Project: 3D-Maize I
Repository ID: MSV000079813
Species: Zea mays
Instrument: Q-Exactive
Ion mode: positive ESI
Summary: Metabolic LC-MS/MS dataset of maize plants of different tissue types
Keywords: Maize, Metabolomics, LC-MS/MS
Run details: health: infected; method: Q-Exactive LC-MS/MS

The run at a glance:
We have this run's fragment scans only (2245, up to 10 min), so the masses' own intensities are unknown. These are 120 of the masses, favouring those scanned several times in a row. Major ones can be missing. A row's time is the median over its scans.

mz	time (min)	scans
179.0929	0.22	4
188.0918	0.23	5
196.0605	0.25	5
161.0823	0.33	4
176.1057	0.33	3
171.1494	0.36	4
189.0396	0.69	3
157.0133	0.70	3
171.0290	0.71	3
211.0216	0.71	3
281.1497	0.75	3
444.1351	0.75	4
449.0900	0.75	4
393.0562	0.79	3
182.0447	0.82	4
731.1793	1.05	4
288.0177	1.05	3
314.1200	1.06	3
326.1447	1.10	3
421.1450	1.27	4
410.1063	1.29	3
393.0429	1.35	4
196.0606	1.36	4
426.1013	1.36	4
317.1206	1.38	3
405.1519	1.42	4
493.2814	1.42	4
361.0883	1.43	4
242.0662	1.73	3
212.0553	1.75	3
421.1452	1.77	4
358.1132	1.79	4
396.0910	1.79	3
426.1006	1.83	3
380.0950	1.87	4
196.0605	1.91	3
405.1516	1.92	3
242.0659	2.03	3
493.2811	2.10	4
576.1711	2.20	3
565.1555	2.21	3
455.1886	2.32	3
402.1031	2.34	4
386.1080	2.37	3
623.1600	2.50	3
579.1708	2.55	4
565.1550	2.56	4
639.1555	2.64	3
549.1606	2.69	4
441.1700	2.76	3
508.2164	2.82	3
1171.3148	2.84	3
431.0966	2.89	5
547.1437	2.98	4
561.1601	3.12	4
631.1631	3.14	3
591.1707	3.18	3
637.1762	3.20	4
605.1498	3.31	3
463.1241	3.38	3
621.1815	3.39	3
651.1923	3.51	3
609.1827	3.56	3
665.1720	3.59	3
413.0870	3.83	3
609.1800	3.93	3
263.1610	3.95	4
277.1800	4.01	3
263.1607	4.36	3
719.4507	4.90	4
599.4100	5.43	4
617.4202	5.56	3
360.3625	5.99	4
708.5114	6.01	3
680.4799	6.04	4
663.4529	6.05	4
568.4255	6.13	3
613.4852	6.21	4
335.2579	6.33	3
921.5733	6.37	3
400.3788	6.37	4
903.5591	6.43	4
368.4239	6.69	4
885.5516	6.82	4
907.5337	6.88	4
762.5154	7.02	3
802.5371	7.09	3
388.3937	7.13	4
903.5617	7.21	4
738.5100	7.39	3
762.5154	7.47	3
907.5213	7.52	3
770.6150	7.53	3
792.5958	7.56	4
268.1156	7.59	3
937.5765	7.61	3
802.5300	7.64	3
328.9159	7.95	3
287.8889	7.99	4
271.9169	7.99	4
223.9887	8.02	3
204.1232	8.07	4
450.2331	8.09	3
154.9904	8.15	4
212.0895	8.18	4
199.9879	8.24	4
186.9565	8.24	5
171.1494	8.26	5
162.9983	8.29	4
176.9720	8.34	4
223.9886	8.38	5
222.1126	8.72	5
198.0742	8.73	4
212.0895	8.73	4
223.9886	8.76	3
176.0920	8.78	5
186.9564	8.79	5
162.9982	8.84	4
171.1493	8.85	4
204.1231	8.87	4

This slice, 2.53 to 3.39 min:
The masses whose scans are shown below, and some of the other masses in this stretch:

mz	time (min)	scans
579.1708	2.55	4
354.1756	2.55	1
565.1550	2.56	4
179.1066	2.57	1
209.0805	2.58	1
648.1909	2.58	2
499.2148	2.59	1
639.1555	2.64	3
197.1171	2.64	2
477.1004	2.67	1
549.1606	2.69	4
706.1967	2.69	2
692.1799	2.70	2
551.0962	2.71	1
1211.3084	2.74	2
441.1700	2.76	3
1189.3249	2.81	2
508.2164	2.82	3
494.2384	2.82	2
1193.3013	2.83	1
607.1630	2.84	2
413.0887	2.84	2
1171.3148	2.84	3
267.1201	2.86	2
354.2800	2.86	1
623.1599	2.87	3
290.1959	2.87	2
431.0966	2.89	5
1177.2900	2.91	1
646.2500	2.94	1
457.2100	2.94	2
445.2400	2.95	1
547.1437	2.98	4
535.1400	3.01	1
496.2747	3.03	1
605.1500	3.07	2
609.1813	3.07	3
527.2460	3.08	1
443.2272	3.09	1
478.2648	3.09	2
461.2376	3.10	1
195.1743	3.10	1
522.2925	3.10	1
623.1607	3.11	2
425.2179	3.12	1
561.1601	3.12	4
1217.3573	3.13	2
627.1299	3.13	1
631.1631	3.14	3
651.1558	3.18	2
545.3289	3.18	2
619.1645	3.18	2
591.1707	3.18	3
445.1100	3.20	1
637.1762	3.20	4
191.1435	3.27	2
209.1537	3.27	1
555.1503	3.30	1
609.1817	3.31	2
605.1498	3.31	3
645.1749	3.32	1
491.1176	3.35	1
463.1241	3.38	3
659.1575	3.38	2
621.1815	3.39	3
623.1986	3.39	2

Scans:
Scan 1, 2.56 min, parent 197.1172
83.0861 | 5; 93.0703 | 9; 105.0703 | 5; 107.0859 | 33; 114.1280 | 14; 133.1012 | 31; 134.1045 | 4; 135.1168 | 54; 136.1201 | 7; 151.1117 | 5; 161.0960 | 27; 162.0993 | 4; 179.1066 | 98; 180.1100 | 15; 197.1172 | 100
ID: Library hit: Loliolide; C11H16O3; [M+H]+; CC1(C)CC(O)CC2(C)OC(=O)C=C12. A positional isomer or stereoisomer could give the same spectrum. Class: Benzofurans.
Annotated peaks: 93.0703 C7H9+; 105.0703 C8H9+ (loss of C3H8O3); 107.0859 C8H11+ (loss of C3H6O3); 133.1012 C10H13+ (loss of CH2O2 + H2O); 135.1168 C10H15+ (loss of CH2O3); 151.1117 C10H15O+ (loss of CH2O2); 161.0960 C11H13O+ (loss of 2 H2O); 179.1066 C11H15O2+ (loss of H2O); 197.1172 C11H17O3+ (precursor)

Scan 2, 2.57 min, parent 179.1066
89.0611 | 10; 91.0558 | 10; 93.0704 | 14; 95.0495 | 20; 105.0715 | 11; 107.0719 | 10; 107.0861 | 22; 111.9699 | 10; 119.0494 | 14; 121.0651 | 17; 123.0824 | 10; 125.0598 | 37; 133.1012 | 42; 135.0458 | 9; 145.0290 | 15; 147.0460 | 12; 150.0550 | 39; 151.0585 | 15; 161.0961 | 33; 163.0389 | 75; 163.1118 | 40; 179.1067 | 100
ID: Comes out with scan 1, and together they fit one molecule, C11H16O3, as [M+H]+ there and [M+H-H2O]+ here. That would make the ion C11H15O2+.

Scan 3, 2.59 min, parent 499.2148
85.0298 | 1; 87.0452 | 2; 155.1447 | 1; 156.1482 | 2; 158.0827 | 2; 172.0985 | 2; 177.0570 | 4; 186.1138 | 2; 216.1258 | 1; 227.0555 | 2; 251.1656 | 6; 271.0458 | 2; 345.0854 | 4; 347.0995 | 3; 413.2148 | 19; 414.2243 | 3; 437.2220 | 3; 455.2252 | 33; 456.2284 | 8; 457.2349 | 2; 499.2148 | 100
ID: Best ion formula, uncertain: C22H36NaO11+. (p = 0.66).
Annotated peaks: 227.0555 C10H11O6+; 251.1656 C15H23O3+; 271.0458 C11H11O8+; 413.2148 C19H34NaO8+ (loss of C3H2O3); 455.2252 C21H36NaO9+ (loss of CO2); 499.2148 C22H36NaO11+ (precursor)

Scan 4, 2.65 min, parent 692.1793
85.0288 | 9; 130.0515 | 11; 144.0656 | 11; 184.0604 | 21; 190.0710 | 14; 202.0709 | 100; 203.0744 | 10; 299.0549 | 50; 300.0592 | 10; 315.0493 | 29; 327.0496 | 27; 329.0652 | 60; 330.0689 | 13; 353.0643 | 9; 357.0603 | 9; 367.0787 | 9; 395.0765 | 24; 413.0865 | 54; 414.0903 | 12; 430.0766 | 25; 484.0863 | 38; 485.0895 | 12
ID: Best ion formula, uncertain: C31H34NO17+. (p = 0.81).
Annotated peaks: 85.0288 C4H5O2+; 144.0656 C6H10NO3+; 184.0604 C8H10NO4+; 190.0710 C7H12NO5+; 202.0709 C8H12NO5+; 299.0549 C16H11O6+; 315.0493 C16H11O7+; 327.0496 C17H11O7+; 329.0652 C17H13O7+; 357.0603 C18H13O8+; 395.0765 C21H15O8+; 413.0865 C21H17O9+; 430.0766 C20H16NO10+; 484.0863 C23H18NO11+

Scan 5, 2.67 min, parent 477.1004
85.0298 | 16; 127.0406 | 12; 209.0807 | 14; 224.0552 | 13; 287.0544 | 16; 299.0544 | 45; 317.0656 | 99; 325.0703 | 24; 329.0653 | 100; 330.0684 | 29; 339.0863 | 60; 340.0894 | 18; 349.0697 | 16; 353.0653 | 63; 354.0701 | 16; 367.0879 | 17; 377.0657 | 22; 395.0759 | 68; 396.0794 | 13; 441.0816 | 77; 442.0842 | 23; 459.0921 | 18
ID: Likely formula C22H20O12 ([M+H]+, ion C22H21O12+). (p = 0.80).
Annotated peaks: 209.0807 C11H13O4+; 287.0544 C15H11O6+; 299.0544 C16H11O6+; 317.0656 C16H13O7+; 325.0703 C18H13O6+; 329.0653 C17H13O7+; 339.0863 C19H15O6+; 349.0697 C20H13O6+; 353.0653 C19H13O7+; 377.0657 C21H13O7+; 395.0759 C21H15O8+; 441.0816 C22H17O10+ (loss of 2 H2O); 459.0921 C22H19O11+ (loss of H2O)

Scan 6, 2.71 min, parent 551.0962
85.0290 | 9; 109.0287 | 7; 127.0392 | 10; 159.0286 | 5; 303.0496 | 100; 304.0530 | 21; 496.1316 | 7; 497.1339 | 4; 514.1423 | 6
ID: Small ions: 127.0392 C6H7O3+, 109.0287 C6H5O2+, 85.0290 C4H5O2+. No confident formula. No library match. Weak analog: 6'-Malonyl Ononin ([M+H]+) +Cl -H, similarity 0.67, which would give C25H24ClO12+.

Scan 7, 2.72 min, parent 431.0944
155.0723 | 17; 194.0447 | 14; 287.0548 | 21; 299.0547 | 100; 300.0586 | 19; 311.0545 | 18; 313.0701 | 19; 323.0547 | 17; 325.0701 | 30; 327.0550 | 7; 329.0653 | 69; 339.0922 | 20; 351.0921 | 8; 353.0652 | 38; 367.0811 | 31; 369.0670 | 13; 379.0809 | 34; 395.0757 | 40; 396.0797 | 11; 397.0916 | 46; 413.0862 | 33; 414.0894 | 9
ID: Ranked ion formulas (unconfirmed): C23H13F2N4O3+, score 0.27. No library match.

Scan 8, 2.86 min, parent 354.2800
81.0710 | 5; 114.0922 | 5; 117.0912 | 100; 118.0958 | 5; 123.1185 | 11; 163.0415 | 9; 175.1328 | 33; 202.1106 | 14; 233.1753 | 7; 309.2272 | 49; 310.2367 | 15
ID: Small ions: 117.0912 C6H13O2+, 114.0922 C6H12NO+. No confident formula. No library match.

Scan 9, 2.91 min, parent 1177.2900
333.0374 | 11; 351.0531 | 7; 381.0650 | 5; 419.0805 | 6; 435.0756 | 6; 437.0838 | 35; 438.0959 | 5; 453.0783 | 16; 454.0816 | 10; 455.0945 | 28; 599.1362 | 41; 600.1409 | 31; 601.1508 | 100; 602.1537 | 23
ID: Best ion formula, uncertain: C54H56NaO28+. The selected precursor is its M+2 isotope peak.

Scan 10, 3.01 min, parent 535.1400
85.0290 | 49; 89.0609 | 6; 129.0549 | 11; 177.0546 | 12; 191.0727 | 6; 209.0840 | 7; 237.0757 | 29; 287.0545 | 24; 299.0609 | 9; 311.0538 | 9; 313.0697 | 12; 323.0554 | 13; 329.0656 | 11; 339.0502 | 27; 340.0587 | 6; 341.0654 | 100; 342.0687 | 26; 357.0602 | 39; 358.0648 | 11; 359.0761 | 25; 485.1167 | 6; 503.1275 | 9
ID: Small ions: 129.0549 C6H9O3+, 85.0290 C4H5O2+. Ranked ion formulas (unconfirmed): C20H27N2O15+, score 0.30. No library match.

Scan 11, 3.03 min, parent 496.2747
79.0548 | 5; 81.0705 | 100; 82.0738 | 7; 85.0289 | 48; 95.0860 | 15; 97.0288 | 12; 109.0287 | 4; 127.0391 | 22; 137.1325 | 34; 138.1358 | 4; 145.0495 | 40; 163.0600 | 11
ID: [M+NH4]+ of C22H38O11; a weak lead is Jasminoside N, CC(C)=CCCC(C)=CCOC1OC(COC2OC(CO)C(O)C(O)C2O)C(O)C(O)C1O or something close to it. (p = 0.51). Likely class: Prenol lipids.
Chance of each structure for C22H38O11 [M+NH4]+: Jasminoside N, CC(C)=CCCC(C)=CCOC1OC(COC2OC(CO)C(O)C(O)C2O)C(O)C(O)C1O: 12%; C=CC(C)(CCC=C(C)C)OC1OC(CO)C(OC2OC(CO)C(O)C(O)C2O)C(O)C1O: 9%; CC(C)=CCCC(C)=CCOC1OC(CO)C(OC2OC(CO)C(O)C(O)C2O)C(O)C1O: 6%; C=CC(C)(CCC=C(C)C)OC1OC(COC2OC(CO)C(O)C(O)C2O)C(O)C(O)C1O (in silico): 3%; something else: 70%
Annotated peaks: 79.0548 C6H7+; 81.0705 C6H9+; 85.0289 C4H5O2+; 95.0860 C7H11+; 97.0288 C5H5O2+; 109.0287 C6H5O2+; 127.0391 C6H7O3+; 137.1325 C10H17+; 145.0495 C6H9O4+; 163.0600 C6H11O5+

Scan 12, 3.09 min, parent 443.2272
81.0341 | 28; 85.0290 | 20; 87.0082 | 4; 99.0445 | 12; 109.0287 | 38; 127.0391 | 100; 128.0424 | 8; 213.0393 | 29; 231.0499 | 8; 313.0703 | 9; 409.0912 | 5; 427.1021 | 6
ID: Ion formula C22H35O9+; adduct and structure open. (p = 0.95).
Annotated peaks: 81.0341 C5H5O+; 85.0290 C4H5O2+; 87.0082 C3H3O3+; 99.0445 C5H7O2+; 109.0287 C6H5O2+; 127.0391 C6H7O3+; 213.0393 C9H9O6+; 231.0499 C9H11O7+

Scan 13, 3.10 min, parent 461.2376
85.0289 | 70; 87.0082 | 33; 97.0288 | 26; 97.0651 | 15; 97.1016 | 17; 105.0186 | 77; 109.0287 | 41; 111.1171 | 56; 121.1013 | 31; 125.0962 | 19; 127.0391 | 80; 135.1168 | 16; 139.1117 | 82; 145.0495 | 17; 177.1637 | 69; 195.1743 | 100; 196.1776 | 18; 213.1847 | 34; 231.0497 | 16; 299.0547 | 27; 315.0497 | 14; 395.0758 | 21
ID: Likely formula C22H36O10 ([M+H]+, ion C22H37O10+). (p = 0.97).
Chance of each structure for C22H36O10 [M+H]+: CC(CCC1C(C)CC(=O)CC1(C)C)OC1OC(COC(=O)CC(=O)O)C(O)C(O)C1O (in silico): 10%; something else: 90%
Annotated peaks: 85.0289 C4H5O2+; 87.0082 C3H3O3+; 97.0288 C5H5O2+; 97.0651 C6H9O+; 97.1016 C7H13+; 105.0186 C3H5O4+; 109.0287 C6H5O2+; 111.1171 C8H15+; 121.1013 C9H13+; 125.0962 C8H13O+; 127.0391 C6H7O3+; 135.1168 C10H15+; 139.1117 C9H15O+; 145.0495 C6H9O4+; 177.1637 C13H21+; 195.1743 C13H23O+; 213.1847 C13H25O2+; 231.0497 C9H11O7+

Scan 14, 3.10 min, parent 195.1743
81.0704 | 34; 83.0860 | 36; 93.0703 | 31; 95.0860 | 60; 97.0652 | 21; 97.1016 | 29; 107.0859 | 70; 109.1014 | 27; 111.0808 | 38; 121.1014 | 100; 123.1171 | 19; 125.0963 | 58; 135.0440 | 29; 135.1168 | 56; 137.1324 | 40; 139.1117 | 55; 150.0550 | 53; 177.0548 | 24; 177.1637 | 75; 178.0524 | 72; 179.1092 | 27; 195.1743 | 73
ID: Likely formula C13H22O ([M+H]+, ion C13H23O+). (p = 1.00).
Chance of each structure for C13H22O [M+H]+: trideca-4,7-dien-2-one, CCCCCC=CCC=CCC(C)=O: 5%; 2,5,9-trimethyldeca-2,8-dienal, CC(C)=CCCC(C)CC=C(C)C=O: 4%; Theaspirane, CC1=CCCC(C)(C)C12CCC(C)O2: 3%; something else: 88%
Annotated peaks: 81.0704 C6H9+; 83.0860 C6H11+; 93.0703 C7H9+; 95.0860 C7H11+; 97.0652 C6H9O+ (loss of C7H14); 97.1016 C7H13+ (loss of C6H10O); 107.0859 C8H11+ (loss of C5H12O); 109.1014 C8H13+ (loss of C5H10O); 111.0808 C7H11O+ (loss of C6H12); 121.1014 C9H13+ (loss of C4H10O); 123.1171 C9H15+ (loss of C4H8O); 125.0963 C8H13O+ (loss of C5H10); 135.1168 C10H15+ (loss of C3H8O); 137.1324 C10H17+ (loss of C3H6O); 139.1117 C9H15O+ (loss of C4H8); 177.1637 C13H21+ (loss of H2O); 195.1743 C13H23O+ (precursor)

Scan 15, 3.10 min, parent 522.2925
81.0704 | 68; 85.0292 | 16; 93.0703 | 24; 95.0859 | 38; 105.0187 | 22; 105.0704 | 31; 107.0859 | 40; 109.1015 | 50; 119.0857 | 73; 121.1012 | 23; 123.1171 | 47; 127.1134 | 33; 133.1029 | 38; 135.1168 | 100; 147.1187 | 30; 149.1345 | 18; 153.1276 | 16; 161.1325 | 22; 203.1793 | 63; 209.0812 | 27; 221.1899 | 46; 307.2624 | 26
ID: Likely formula C24H40O11 ([M+NH4]+, ion C24H44NO11+). (p = 0.92).
Annotated peaks: 81.0704 C6H9+; 85.0292 C4H5O2+; 93.0703 C7H9+; 95.0859 C7H11+; 105.0187 C3H5O4+; 105.0704 C8H9+; 107.0859 C8H11+; 109.1015 C8H13+; 119.0857 C9H11+; 121.1012 C9H13+; 123.1171 C9H15+; 135.1168 C10H15+; 153.1276 C10H17O+; 161.1325 C12H17+; 203.1793 C15H23+; 209.0812 C11H13O4+; 221.1899 C15H25O+; 307.2624 C20H35O2+

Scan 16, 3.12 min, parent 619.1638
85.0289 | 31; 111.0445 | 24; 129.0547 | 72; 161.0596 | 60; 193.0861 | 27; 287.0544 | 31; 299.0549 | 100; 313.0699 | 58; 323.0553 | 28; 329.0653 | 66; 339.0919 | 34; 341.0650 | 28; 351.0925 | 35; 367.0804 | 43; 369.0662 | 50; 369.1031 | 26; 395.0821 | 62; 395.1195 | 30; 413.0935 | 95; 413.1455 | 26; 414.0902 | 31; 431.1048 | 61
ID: Likely formula C29H30O15 ([M+H]+, ion C29H31O15+). (p = 0.74). Likely class: Flavonoids. A better scan would help confirm this.
Annotated peaks: 85.0289 C4H5O2+; 111.0445 C6H7O2+; 129.0547 C6H9O3+; 161.0596 C10H9O2+; 193.0861 C11H13O3+; 287.0544 C15H11O6+; 299.0549 C16H11O6+; 313.0699 C17H13O6+; 323.0553 C18H11O6+; 329.0653 C17H13O7+; 339.0919 C12H19O11+; 341.0650 C18H13O7+; 351.0925 C13H19O11+; 367.0804 C20H15O7+; 369.0662 C12H17O13+; 369.1031 C13H21O12+; 395.0821 C14H19O13+; 395.1195 C15H23O12+; 413.0935 C14H21O14+; 413.1455 C19H25O10+; 431.1048 C14H23O15+

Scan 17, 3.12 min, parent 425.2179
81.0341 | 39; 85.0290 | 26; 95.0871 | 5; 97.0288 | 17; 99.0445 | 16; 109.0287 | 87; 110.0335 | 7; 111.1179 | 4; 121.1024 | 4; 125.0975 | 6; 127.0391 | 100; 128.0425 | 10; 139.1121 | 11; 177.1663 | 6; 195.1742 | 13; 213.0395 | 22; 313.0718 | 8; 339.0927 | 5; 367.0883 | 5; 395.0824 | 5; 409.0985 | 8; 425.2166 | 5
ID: Comes out with scan 13, and the two masses fit one molecule, C22H36O10, as [M+H]+ there and [M+H-2H2O]+ here. So this ion is probably C22H33O8+.
Annotated peaks: 81.0341 C5H5O+; 85.0290 C4H5O2+; 97.0288 C5H5O2+; 99.0445 C5H7O2+; 109.0287 C6H5O2+; 111.1179 C8H15+; 121.1024 C9H13+; 127.0391 C6H7O3+; 139.1121 C9H15O+; 195.1742 C13H23O+; 213.0395 C9H9O6+; 425.2166 C22H33O8+ (precursor)

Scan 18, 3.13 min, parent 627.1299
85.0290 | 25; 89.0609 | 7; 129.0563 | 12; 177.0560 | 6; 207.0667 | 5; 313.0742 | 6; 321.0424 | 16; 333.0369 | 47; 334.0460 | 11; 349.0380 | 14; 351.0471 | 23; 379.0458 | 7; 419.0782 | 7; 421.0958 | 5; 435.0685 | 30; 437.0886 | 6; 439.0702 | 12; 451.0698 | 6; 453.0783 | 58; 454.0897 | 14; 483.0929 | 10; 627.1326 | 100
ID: Small ions: 85.0290 C4H5O2+. No confident formula. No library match.

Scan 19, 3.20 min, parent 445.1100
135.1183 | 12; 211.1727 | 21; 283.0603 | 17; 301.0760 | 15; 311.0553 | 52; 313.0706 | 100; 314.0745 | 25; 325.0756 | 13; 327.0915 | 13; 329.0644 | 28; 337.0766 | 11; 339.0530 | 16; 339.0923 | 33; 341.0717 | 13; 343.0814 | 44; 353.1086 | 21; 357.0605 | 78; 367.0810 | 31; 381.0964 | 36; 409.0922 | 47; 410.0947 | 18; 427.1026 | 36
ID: Ion formula C22H21O10+; adduct and structure open. (p = 1.00). Likely class: Flavonoids.
Annotated peaks: 283.0603 C16H11O5+; 311.0553 C17H11O6+; 313.0706 C17H13O6+; 343.0814 C18H15O7+; 357.0605 C18H13O8+ (loss of C4H8O2); 367.0810 C20H15O7+ (loss of C2H6O3); 381.0964 C21H17O7+ (loss of CH2O2 + H2O); 409.0922 C22H17O8+ (loss of 2 H2O); 427.1026 C22H19O9+ (loss of H2O)

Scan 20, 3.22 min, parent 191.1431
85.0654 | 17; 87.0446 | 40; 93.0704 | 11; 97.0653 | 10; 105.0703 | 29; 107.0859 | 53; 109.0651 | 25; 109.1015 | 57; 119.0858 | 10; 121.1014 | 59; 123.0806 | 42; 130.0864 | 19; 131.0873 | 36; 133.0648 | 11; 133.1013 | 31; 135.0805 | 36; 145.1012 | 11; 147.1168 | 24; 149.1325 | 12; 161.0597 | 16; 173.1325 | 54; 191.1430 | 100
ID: Ion formula C13H19O+; adduct and structure open. (p = 1.00).
Chance of each structure for C13H18O [M+H]+: 4-(2,6,6-trimethylcyclohex-2-en-1-ylidene)but-3-en-2-one, CC(=O)C=C=C1C(C)=CCCC1(C)C: 32%; 4-[(E)-but-2-enylidene]-3,5,5-trimethylcyclohex-2-en-1-one, CC=CC=C1C(C)=CC(=O)CC1(C)C: 7%; something else: 61%
Annotated peaks: 85.0654 C5H9O+; 93.0704 C7H9+ (loss of C6H10O); 97.0653 C6H9O+ (loss of C7H10); 105.0703 C8H9+ (loss of C5H10O); 107.0859 C8H11+ (loss of C5H8O); 109.0651 C7H9O+ (loss of C6H10); 109.1015 C8H13+ (loss of C5H6O); 119.0858 C9H11+ (loss of C4H8O); 121.1014 C9H13+ (loss of C4H6O); 123.0806 C8H11O+ (loss of C5H8); 133.0648 C9H9O+ (loss of C4H10); 133.1013 C10H13+ (loss of C3H6O); 135.0805 C9H11O+ (loss of C4H8); 145.1012 C11H13+ (loss of C2H6O); 147.1168 C11H15+ (loss of C2H4O); 149.1325 C11H17+ (loss of C2H2O); 173.1325 C13H17+ (loss of H2O); 191.1430 C13H19O+ (precursor)

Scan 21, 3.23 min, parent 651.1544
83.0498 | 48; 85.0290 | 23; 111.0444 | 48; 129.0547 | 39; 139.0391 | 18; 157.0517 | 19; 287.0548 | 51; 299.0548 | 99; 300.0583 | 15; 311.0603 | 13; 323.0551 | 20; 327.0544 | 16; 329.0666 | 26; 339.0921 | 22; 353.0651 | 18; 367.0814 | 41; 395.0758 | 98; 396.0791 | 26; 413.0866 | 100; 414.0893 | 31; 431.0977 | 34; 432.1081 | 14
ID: Likely formula C29H30O17 ([M+H]+, ion C29H31O17+). A better scan would help confirm this. (p = 0.87).
Annotated peaks: 83.0498 C5H7O+; 85.0290 C4H5O2+; 111.0444 C6H7O2+; 129.0547 C6H9O3+; 139.0391 C7H7O3+; 287.0548 C15H11O6+; 299.0548 C16H11O6+; 311.0603 C10H15O11+; 323.0551 C18H11O6+; 329.0666 C17H13O7+; 339.0921 C12H19O11+; 353.0651 C19H13O7+; 367.0814 C20H15O7+; 395.0758 C21H15O8+; 413.0866 C21H17O9+; 431.0977 C21H19O10+

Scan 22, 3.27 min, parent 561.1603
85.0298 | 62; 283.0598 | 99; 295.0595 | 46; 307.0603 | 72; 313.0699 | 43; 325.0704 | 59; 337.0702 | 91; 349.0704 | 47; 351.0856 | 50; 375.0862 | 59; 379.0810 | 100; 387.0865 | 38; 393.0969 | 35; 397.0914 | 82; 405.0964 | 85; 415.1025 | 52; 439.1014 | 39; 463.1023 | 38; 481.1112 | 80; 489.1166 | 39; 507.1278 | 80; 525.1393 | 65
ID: [M+H]+ of C27H28O13; probably cassiaoccidentalin A, CC1OC(c2c(O)cc3oc(-c4ccc(O)cc4)cc(=O)c3c2O)C(OC2OC(C)C(O)C(O)C2O)C(=O)C1O or a near isomer. (p = 0.72). Likely class: Flavonoids.
Annotated peaks: 283.0598 C16H11O5+; 295.0595 C17H11O5+; 307.0603 C18H11O5+; 313.0699 C17H13O6+; 325.0704 C18H13O6+; 337.0702 C19H13O6+; 349.0704 C20H13O6+; 351.0856 C20H15O6+; 379.0810 C21H15O7+; 393.0969 C22H17O7+; 397.0914 C21H17O8+; 415.1025 C21H19O9+; 439.1014 C23H19O9+; 463.1023 C25H19O9+; 489.1166 C27H21O9+; 507.1278 C27H23O10+ (loss of 3 H2O); 525.1393 C27H25O11+ (loss of 2 H2O)

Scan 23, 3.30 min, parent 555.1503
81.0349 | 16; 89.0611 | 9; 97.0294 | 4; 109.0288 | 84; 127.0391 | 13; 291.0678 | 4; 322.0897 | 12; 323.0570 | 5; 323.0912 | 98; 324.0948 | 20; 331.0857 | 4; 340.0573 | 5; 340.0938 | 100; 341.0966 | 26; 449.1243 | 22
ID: Small ions: 127.0391 C6H7O3+, 109.0288 C6H5O2+. No confident formula. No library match.

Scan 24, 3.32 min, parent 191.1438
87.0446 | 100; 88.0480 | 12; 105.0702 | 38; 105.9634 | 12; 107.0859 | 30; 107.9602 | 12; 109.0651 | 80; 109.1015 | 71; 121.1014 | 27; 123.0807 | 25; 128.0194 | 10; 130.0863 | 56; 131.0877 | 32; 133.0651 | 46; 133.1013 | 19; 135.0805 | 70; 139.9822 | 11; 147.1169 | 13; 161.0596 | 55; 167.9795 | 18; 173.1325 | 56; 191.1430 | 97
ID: Ion formula C13H19O+; adduct and structure open. (p = 0.99).
Chance of each structure for C13H18O [M+H]+: 4-(2,6,6-trimethylcyclohex-2-en-1-ylidene)but-3-en-2-one, CC(=O)C=C=C1C(C)=CCCC1(C)C: 36%; 4-[(E)-but-2-enylidene]-3,5,5-trimethylcyclohex-2-en-1-one, CC=CC=C1C(C)=CC(=O)CC1(C)C: 7%; 4,8,8a-trimethyl-1,4a,5,6-tetrahydronaphthalen-2-one, CC1=CC(=O)CC2(C)C(C)=CCCC12: 4%; something else: 53%
Annotated peaks: 105.0702 C8H9+ (loss of C5H10O); 107.0859 C8H11+ (loss of C5H8O); 109.0651 C7H9O+ (loss of C6H10); 109.1015 C8H13+ (loss of C5H6O); 121.1014 C9H13+ (loss of C4H6O); 123.0807 C8H11O+ (loss of C5H8); 133.0651 C9H9O+ (loss of C4H10); 133.1013 C10H13+ (loss of C3H6O); 135.0805 C9H11O+ (loss of C4H8); 147.1169 C11H15+ (loss of C2H4O); 173.1325 C13H17+ (loss of H2O); 191.1430 C13H19O+ (precursor)

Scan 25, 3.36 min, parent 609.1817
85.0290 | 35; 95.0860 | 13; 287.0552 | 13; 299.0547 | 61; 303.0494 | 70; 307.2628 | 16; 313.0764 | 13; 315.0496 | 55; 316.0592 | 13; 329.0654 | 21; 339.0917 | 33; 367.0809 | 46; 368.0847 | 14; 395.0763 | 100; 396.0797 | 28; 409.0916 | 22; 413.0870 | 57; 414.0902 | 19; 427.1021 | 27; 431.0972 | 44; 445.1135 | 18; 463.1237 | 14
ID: Ion formula C28H33O15+; adduct and structure open. (p = 0.99). Likely class: Flavonoids.
Annotated peaks: 85.0290 C4H5O2+; 95.0860 C7H11+; 287.0552 C15H11O6+; 299.0547 C16H11O6+; 303.0494 C15H11O7+; 313.0764 C10H17O11+; 315.0496 C16H11O7+; 316.0592 C16H12O7+•; 329.0654 C17H13O7+; 339.0917 C12H19O11+; 367.0809 C20H15O7+; 413.0870 C21H17O9+; 427.1021 C22H19O9+; 431.0972 C21H19O10+; 445.1135 C22H21O10+; 463.1237 C22H23O11+

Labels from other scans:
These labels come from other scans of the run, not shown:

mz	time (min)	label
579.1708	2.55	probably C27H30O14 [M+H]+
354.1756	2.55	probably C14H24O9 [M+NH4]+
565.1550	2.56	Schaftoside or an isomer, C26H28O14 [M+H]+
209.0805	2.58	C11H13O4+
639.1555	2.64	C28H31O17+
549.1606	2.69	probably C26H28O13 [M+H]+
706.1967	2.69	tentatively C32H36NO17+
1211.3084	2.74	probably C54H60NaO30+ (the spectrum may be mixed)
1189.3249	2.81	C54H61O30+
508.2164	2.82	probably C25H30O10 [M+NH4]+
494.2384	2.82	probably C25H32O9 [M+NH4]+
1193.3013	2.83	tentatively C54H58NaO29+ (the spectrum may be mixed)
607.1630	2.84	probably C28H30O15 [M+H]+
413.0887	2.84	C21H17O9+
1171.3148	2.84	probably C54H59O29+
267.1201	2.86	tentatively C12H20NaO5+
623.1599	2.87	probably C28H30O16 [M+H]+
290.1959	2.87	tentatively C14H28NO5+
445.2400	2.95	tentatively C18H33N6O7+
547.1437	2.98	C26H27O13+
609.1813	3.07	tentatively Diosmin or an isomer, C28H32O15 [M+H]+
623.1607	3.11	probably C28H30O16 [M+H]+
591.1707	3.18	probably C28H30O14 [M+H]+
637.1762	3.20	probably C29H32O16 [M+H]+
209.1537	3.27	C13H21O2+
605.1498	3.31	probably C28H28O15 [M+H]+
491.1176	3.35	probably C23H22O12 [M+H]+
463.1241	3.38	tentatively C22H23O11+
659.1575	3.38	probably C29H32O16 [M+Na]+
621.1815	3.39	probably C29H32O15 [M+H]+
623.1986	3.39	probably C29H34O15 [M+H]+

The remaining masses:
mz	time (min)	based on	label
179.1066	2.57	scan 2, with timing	probably [M+H-H2O]+ of the molecule that gives 197.1171 (putatively Loliolide)
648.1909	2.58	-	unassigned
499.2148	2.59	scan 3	tentatively C22H36NaO11+
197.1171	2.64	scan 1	putatively Loliolide, C11H16O3 [M+H]+
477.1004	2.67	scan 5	probably C22H20O12 [M+H]+
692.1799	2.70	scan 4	tentatively C31H34NO17+
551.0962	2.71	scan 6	unassigned
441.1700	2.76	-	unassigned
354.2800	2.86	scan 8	unassigned
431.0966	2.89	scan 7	unassigned
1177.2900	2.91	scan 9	perhaps an isotope peak of C54H56NaO28+
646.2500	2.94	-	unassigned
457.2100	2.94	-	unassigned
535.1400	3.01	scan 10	unassigned
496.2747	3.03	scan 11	tentatively Jasminoside N or an isomer, C22H38O11 [M+NH4]+
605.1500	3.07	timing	probably [M+H-H2O]+ of the molecule that gives 623.1607 (C28H30O16)
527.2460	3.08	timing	probably [M+Na]+ of the molecule that gives 522.2925 (C24H40O11)
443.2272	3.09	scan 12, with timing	probably [M+H-H2O]+ of the molecule that gives 461.2376 (C22H36O10)
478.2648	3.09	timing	probably [M+NH4]+ of the molecule that gives 461.2376 (C22H36O10)
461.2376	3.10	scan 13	probably C22H36O10 [M+H]+
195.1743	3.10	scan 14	probably C13H22O [M+H]+
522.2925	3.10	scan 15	probably C24H40O11 [M+NH4]+
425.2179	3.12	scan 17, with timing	probably [M+H-2H2O]+ of the molecule that gives 461.2376 (C22H36O10)
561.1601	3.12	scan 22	likely cassiaoccidentalin A or an isomer, C27H28O13 [M+H]+
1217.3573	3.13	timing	probably [2M+H]+ of the molecule that gives 609.1813 (tentatively Diosmin or an isomer)
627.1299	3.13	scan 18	unassigned
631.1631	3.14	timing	probably [M+Na]+ of the molecule that gives 609.1813 (tentatively Diosmin or an isomer)
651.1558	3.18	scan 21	probably C29H30O17 [M+H]+
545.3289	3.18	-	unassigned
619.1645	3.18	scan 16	probably C29H30O15 [M+H]+
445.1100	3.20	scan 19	C22H21O10+
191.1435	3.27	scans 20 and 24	C13H19O+
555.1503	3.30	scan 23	unassigned
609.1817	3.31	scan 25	C28H33O15+
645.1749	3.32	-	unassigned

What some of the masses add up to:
- At 2.64 min, 2 masses probably come from one molecule, putatively Loliolide (C11H16O3): 197.1171 [M+H]+ and 179.1066 [M+H-H2O]+.
- At 3.07 min, 3 masses probably come from one molecule, tentatively Diosmin or an isomer (C28H32O15): 609.1813 [M+H]+, 631.1631 [M+Na]+ and 1217.3573 [2M+H]+.
- At 3.10 min, 4 masses probably come from one molecule, C22H36O10: 461.2376 [M+H]+, 478.2648 [M+NH4]+, 443.2272 [M+H-H2O]+ and 425.2179 [M+H-2H2O]+.
- At 3.10 min, 2 masses probably come from one molecule, C24H40O11: 522.2925 [M+NH4]+ and 527.2460 [M+Na]+.
- At 3.11 min, 2 masses probably come from one molecule, C28H30O16: 623.1607 [M+H]+ and 605.1500 [M+H-H2O]+.